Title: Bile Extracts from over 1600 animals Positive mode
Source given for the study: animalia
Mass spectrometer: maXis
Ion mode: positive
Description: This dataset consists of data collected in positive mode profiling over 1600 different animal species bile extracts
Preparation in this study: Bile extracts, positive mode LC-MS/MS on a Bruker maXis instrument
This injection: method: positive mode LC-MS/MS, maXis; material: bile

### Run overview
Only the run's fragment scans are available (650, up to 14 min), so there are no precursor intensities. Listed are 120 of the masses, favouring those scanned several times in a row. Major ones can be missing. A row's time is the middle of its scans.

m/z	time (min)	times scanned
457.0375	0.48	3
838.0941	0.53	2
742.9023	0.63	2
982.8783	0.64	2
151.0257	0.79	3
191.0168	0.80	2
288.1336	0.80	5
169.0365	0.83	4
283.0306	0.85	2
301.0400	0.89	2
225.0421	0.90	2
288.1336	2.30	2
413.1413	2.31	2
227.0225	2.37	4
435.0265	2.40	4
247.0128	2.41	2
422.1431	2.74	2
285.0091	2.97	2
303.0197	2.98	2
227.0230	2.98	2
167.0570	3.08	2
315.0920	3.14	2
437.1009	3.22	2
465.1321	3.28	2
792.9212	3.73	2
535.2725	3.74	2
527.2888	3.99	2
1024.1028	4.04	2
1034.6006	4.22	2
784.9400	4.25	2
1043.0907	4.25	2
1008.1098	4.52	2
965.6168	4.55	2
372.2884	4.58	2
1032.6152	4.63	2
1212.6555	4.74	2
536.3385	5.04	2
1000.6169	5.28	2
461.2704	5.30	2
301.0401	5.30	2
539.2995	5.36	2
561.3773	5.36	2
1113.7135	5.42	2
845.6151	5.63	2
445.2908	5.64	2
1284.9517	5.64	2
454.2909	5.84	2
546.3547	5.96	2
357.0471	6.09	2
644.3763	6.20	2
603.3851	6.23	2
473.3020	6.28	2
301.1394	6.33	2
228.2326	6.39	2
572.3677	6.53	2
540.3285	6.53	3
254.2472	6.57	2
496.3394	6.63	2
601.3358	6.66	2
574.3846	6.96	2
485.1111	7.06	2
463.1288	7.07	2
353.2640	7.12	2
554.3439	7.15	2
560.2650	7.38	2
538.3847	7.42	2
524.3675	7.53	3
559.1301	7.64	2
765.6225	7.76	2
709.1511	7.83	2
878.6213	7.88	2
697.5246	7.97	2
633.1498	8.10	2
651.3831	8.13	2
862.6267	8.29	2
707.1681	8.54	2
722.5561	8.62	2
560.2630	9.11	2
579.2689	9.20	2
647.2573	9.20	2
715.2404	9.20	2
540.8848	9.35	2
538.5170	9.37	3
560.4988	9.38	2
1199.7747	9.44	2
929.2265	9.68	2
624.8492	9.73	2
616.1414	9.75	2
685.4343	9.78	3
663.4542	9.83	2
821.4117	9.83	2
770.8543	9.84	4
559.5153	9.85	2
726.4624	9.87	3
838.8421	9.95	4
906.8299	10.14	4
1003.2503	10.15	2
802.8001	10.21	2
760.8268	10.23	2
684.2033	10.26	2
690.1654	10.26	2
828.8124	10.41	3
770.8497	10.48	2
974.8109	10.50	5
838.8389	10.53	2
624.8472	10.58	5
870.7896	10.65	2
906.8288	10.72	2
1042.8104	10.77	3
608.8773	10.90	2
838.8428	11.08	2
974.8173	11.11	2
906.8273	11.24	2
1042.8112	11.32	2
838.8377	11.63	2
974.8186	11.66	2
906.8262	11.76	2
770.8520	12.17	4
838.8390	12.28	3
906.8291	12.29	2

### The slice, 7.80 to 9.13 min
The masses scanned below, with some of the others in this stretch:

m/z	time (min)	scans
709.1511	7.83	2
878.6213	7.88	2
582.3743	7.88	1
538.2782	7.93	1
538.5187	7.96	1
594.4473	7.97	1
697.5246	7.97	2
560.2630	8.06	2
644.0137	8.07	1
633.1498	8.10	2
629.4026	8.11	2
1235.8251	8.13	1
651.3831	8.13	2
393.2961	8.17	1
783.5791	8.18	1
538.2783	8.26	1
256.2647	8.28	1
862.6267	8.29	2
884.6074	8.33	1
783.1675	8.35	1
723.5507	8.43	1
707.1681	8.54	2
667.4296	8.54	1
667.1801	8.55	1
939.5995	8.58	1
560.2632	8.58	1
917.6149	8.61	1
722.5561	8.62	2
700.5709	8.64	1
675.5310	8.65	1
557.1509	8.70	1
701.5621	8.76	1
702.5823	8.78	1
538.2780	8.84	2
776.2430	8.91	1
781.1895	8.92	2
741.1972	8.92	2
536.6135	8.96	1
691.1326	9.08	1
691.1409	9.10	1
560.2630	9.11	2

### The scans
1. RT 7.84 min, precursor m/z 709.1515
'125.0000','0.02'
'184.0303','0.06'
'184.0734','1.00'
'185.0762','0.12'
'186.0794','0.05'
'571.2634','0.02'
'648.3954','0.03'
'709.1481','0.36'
Unassigned.

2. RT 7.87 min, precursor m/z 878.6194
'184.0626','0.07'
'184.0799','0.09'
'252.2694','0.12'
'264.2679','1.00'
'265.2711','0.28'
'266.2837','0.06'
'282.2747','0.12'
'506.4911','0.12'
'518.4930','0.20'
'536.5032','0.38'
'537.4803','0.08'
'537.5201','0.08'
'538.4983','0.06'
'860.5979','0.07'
Tentatively the lipid Hex2Cer 34:1;O3 (C46H87NO14, [M+H]+).
Peaks:
  252.2694 = C17H34N+
  264.2679 = C18H34N+
  266.2837 = C18H36N+
  506.4911 = C33H64NO2+
  518.4930 = C34H64NO2+
  536.5032 = C34H66NO3+
  537.5201 = C35H69O3+

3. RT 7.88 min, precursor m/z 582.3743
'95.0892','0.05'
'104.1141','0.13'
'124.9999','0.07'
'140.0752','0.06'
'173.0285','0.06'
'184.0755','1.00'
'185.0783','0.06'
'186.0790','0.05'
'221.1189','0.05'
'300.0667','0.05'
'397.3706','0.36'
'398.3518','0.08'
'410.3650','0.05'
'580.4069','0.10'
C28H57NO9P+; most likely C28H56NO9P as [M+H]+. No structure assigned. Class: Glycerophospholipids.
Peaks:
  124.9999 = C2H6O4P+
  184.0755 = C12H10NO+
  221.1189 = C13H17O3+
  397.3706 = C25H49O3+
  410.3650 = C25H48NO3+

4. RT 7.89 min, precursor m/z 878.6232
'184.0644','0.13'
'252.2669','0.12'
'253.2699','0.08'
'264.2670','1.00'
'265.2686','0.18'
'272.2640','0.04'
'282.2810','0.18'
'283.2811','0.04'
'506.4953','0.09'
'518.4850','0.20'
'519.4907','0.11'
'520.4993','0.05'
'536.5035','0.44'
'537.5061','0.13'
Tentatively the lipid Hex2Cer 34:1;O3 (C46H87NO14, [M+H]+).
Peaks:
  252.2669 = C17H34N+
  264.2670 = C18H34N+
  282.2810 = C18H36NO+
  506.4953 = C33H64NO2+
  536.5035 = C34H66NO3+

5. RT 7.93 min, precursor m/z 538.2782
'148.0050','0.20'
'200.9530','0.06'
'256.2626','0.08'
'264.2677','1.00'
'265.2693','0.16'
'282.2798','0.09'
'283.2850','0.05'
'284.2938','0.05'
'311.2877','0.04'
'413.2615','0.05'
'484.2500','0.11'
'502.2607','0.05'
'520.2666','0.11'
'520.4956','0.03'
Tentative composition C26H45NNaO7S+.
Peaks:
  256.2626 = C16H34NO+
  282.2798 = C18H36NO+
  284.2938 = C18H38NO+
  520.2666 = C26H43NNaO6S+ loss of H2O

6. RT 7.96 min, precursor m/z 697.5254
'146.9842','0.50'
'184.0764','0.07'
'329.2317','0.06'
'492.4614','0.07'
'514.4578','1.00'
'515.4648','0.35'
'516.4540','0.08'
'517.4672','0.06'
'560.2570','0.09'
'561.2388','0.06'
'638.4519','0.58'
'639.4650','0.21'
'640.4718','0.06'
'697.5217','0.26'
C37H75N2NaO6P+; most likely C37H75N2O6P as [M+Na]+. No structure assigned.
Peaks:
  146.9842 = C4H4O4P+
  184.0764 = C12H10NO+
  638.4519 = C34H66NNaO6P+ loss of C3H9N
  640.4718 = C34H68NNaO6P+ loss of C3H7N
  697.5217 = C37H75N2NaO6P+ precursor

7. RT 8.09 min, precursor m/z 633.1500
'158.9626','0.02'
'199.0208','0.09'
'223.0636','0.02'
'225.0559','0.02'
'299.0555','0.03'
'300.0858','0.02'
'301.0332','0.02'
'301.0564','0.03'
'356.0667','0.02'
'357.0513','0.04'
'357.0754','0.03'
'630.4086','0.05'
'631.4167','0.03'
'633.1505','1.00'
Reads as siloxane background ion. This scan alone may not settle the call.

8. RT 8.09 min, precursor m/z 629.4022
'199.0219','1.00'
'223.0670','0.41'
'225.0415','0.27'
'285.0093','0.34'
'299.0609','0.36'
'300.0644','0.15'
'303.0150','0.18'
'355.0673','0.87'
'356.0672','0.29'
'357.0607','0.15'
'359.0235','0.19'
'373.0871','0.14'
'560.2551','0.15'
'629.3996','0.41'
C35H58NaO8+; most likely C35H58O8 as [M+Na]+. No structure assigned. Some main peaks are unassigned, so the spectrum may be mixed.

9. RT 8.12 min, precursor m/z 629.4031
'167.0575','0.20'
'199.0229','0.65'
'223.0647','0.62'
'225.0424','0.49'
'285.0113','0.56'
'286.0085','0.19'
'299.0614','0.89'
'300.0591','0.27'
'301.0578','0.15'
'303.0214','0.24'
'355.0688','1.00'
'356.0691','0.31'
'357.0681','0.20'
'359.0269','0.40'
Reads as siloxane background ion.

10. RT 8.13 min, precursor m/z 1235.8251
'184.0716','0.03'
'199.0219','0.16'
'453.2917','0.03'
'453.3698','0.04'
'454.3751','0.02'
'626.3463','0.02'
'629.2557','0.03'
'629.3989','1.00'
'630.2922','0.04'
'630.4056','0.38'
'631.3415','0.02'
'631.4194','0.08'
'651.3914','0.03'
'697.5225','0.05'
Appears at about the same time as scan 8, and the two masses fit one molecule, C35H58O8, as [M+Na]+ there and [2M+Na]+ here. The ion is then C70H116NaO16+.

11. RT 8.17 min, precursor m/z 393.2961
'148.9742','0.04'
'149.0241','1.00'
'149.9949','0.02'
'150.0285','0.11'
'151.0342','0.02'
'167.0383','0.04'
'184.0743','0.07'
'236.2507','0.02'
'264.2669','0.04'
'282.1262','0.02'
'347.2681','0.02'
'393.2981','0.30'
C22H42NaO4+; most likely C22H42O4 as [M+Na]+. No structure assigned.

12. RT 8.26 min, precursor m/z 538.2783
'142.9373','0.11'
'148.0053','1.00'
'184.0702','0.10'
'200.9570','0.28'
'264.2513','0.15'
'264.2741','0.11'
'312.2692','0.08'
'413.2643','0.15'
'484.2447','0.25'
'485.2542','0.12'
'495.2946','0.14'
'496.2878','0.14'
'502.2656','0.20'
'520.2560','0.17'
Ion formula C26H45NNaO7S+; adduct and structure open. Class: Steroids and steroid derivatives.
Peaks:
  413.2643 = C24H38NaO4+

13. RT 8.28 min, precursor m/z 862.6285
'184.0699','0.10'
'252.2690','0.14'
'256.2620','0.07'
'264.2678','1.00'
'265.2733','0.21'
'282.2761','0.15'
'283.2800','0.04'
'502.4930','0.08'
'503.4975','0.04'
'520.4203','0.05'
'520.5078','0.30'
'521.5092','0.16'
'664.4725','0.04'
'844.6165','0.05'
Tentatively the lipid Hex2Cer 34:1;O2 (C46H87NO13, [M+H]+).
Peaks:
  252.2690 = C17H34N+
  256.2620 = C16H34NO+
  264.2678 = C18H34N+
  520.4203 = C28H58NO7+
  520.5078 = C34H66NO2+
  844.6165 = C46H86NO12+ loss of H2O

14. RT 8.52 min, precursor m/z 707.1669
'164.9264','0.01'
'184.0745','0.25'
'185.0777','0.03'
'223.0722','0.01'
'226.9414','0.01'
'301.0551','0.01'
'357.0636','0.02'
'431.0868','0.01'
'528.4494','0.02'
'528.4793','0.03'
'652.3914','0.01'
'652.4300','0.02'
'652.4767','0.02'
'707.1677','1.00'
Reads as siloxane background ion. This scan alone may not settle the call.

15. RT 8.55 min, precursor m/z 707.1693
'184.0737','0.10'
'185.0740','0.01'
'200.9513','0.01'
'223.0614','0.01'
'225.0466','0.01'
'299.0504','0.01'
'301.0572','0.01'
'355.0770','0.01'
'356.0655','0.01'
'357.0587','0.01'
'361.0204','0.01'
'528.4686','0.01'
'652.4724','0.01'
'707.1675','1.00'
Reads as siloxane background ion. This scan alone may not settle the call.

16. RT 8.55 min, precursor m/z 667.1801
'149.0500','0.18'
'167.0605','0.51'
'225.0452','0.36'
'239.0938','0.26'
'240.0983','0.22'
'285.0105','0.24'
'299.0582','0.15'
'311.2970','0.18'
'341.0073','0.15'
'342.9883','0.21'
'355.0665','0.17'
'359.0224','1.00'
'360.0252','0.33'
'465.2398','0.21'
Reads as siloxane background ion.

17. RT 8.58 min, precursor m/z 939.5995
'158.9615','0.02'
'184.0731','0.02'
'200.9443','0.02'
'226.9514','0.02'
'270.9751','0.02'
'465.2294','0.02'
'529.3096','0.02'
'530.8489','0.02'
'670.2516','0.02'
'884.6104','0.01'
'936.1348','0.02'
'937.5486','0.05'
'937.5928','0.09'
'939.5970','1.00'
Tentative composition C51H88O13P+. This scan alone may not settle the call.

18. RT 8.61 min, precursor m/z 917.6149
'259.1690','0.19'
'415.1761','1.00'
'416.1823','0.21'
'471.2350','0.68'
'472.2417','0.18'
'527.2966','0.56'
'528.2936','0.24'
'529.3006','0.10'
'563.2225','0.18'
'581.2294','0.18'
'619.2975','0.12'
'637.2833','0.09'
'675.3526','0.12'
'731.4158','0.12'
[M+H]+ of C56H84O10; best candidate, uncertain: CC(C)(C)c1cc(CCC(=O)OCC(CO)(COC(=O)CCc2cc(C(C)(C)C)c(O)c(C(C)(C)C)c2)COC(=O)CCc2cc(C(C)(C)C)c(O)c(C(C)(C)C)c2)cc(C(C)(C)C)c1O.
Candidates for C56H84O10 [M+H]+, with the chance of each:
  CC(C)(C)c1cc(CCC(=O)OCC(CO)(COC(=O)CCc2cc(C(C)(C)C)c(O)c(C(C)(C)C)c2)COC(=O)CCc2cc(C(C)(C)C)c(O)c(C(C)(C)C)c2)cc(C(C)(C)C)c1O 70%
  none of these 30%
Peaks:
  259.1690 = C17H23O2+
  415.1761 = C23H27O7+
  527.2966 = C31H43O7+
  563.2225 = C32H35O9+
  675.3526 = C40H51O9+
  731.4158 = C44H59O9+

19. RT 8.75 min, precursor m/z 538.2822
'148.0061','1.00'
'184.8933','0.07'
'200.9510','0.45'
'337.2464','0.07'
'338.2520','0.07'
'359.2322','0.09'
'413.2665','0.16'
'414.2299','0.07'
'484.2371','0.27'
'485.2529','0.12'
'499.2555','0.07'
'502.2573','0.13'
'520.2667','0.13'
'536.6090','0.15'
Tentative composition C26H45NNaO7S+. Class: Steroids and steroid derivatives.
Peaks:
  148.0061 = C4H6NO3S+
  520.2667 = C26H43NNaO6S+ loss of H2O

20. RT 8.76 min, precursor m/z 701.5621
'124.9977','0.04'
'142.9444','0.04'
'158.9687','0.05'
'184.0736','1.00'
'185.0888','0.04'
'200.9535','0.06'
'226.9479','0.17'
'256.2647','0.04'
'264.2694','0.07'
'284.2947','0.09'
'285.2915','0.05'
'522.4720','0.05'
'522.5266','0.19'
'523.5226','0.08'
Probably SM 34:2;O2, C39H77N2O6P, as [M+H]+. This scan alone may not settle the call.
Peaks:
  124.9977 = C4HN2O3+
  184.0736 = C5H15NO4P+
  256.2647 = C16H34NO+
  264.2694 = C18H34N+
  284.2947 = C18H38NO+
  285.2915 = C17H37N2O+
  522.4720 = C36H60NO+
  522.5266 = C34H68NO2+

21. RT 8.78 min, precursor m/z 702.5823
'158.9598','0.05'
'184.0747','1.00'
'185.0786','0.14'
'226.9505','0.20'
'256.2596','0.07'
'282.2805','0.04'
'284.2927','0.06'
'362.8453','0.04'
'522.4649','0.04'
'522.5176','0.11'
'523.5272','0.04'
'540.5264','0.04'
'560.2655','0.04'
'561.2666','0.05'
Mass differences fit C6H12O6 to 522.5176. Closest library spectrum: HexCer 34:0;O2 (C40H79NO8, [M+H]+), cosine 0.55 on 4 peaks; too weak to name it.

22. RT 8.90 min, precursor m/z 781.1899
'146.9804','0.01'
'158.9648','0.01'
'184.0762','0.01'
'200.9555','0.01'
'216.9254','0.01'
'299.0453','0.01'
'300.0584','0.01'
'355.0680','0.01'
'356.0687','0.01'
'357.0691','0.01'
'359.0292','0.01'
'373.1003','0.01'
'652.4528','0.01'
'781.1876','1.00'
Reads as siloxane background ion. This scan alone may not settle the call.

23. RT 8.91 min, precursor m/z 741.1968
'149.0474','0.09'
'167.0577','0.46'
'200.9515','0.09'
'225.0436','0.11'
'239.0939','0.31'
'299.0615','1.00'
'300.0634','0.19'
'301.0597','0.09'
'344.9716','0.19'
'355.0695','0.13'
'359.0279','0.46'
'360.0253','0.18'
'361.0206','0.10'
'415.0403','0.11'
Reads as siloxane background ion.

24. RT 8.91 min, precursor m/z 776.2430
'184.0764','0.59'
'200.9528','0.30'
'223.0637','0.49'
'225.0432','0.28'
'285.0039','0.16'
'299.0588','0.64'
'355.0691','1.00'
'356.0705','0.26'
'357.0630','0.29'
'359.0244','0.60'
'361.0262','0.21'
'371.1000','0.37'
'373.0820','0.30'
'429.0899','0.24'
Reads as siloxane background ion. This scan alone may not settle the call.

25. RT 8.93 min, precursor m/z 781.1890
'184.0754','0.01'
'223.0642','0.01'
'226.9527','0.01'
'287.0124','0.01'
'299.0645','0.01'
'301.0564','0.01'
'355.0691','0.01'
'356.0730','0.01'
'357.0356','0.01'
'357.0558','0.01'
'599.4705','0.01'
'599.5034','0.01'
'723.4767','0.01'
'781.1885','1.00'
Reads as siloxane background ion. This scan alone may not settle the call.

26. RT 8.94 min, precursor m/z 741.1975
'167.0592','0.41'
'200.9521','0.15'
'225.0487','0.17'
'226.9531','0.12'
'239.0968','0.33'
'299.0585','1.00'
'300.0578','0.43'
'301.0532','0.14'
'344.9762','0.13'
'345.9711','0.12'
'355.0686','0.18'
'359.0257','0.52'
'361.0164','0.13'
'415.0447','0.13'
Reads as siloxane background ion. This scan alone may not settle the call.

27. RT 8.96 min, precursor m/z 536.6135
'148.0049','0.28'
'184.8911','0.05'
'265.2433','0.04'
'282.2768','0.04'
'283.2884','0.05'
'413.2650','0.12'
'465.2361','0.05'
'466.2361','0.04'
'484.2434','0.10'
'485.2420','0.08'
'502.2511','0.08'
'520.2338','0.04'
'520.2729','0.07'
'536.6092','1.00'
Tentative composition C37H78N+. This scan alone may not settle the call.

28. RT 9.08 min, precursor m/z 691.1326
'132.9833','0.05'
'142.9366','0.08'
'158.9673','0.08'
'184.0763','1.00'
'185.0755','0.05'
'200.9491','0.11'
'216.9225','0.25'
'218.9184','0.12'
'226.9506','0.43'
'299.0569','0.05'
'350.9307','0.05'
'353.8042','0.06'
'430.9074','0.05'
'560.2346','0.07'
Reads as inorganic or metal-containing ion. This scan alone may not settle the call.

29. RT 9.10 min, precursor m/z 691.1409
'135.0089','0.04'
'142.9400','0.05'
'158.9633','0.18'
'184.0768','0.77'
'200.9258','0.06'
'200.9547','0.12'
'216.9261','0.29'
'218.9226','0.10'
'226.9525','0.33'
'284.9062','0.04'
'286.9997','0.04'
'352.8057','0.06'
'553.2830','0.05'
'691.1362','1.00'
Reads as inorganic or metal-containing ion. This scan alone may not settle the call.

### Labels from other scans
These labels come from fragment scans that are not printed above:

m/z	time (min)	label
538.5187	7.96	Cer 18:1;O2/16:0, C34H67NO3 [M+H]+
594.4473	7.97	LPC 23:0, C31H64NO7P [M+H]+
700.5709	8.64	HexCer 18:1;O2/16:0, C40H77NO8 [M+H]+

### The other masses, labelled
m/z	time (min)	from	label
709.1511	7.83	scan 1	not assigned
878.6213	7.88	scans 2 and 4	tentatively Hex2Cer 34:1;O3, C46H87NO14 [M+H]+
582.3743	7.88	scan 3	probably C28H56NO9P [M+H]+
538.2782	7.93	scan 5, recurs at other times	tentatively C26H45NNaO7S+ (perhaps background, or a peak's tail)
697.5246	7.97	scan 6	probably C37H75N2O6P [M+Na]+
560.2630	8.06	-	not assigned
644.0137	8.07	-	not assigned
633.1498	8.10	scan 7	probably a siloxane background ion
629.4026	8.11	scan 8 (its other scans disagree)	probably C35H58O8 [M+Na]+ (the spectrum may be mixed)
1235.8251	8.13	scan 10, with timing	probably [2M+Na]+ of the molecule that gives 629.4026 (C35H58O8)
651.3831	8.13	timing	probably [M+2Na-H]+ of the molecule that gives 629.4026 (C35H58O8)
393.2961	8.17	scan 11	probably C22H42O4 [M+Na]+
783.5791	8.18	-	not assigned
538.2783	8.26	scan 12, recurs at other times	C26H45NNaO7S+ (perhaps background, or a peak's tail)
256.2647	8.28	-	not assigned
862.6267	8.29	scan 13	tentatively Hex2Cer 34:1;O2, C46H87NO13 [M+H]+
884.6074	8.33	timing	probably [M+Na]+ of the molecule that gives 862.6267 (tentatively Hex2Cer 34:1;O2)
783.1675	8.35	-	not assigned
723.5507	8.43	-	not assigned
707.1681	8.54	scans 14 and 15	probably a siloxane background ion
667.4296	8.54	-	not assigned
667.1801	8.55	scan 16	probably a siloxane background ion
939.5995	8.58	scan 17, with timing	tentatively C51H88O13P+, though it may just be [M+Na]+ of the molecule that gives 917.6149 (C56H84O10), usually a lab contaminant
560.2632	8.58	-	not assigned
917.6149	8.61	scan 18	tentatively CC(C)(C)c1cc(CCC(=O)OCC(CO)(COC(=O)CCc2cc(C(C)(C)C)c(O)c(C(C)(C)C)c2)COC(=O)CCc2cc(C(C)(C)C)c(O)c(C(C)(C)C)c2)cc(C(C)(C)C)c1O, C56H84O10 [M+H]+, usually a lab contaminant
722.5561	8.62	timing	probably [M+Na]+ of the molecule that gives 700.5709 (HexCer 18:1;O2/16:0)
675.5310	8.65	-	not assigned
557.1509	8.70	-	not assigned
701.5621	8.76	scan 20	likely SM 34:2;O2, C39H77N2O6P [M+H]+
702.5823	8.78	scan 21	not assigned
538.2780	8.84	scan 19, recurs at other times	tentatively C26H45NNaO7S+ (perhaps background, or a peak's tail)
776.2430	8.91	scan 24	probably a siloxane background ion
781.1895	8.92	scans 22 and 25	probably a siloxane background ion
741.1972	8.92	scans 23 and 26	probably a siloxane background ion
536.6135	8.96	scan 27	tentatively C37H78N+
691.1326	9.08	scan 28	probably an inorganic or metal-containing ion
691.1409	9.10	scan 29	probably an inorganic or metal-containing ion
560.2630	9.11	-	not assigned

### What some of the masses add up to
- At 8.11 min, 3 masses probably come from one molecule, C35H58O8: 629.4026 [M+Na]+, 651.3831 [M+2Na-H]+ and 1235.8251 [2M+Na]+.
- At 8.29 min, 2 masses probably come from one molecule, tentatively Hex2Cer 34:1;O2 (C46H87NO13): 862.6267 [M+H]+ and 884.6074 [M+Na]+.
- At 8.64 min, 2 masses probably come from one molecule, HexCer 18:1;O2/16:0 (C40H77NO8): 700.5709 [M+H]+ and 722.5561 [M+Na]+.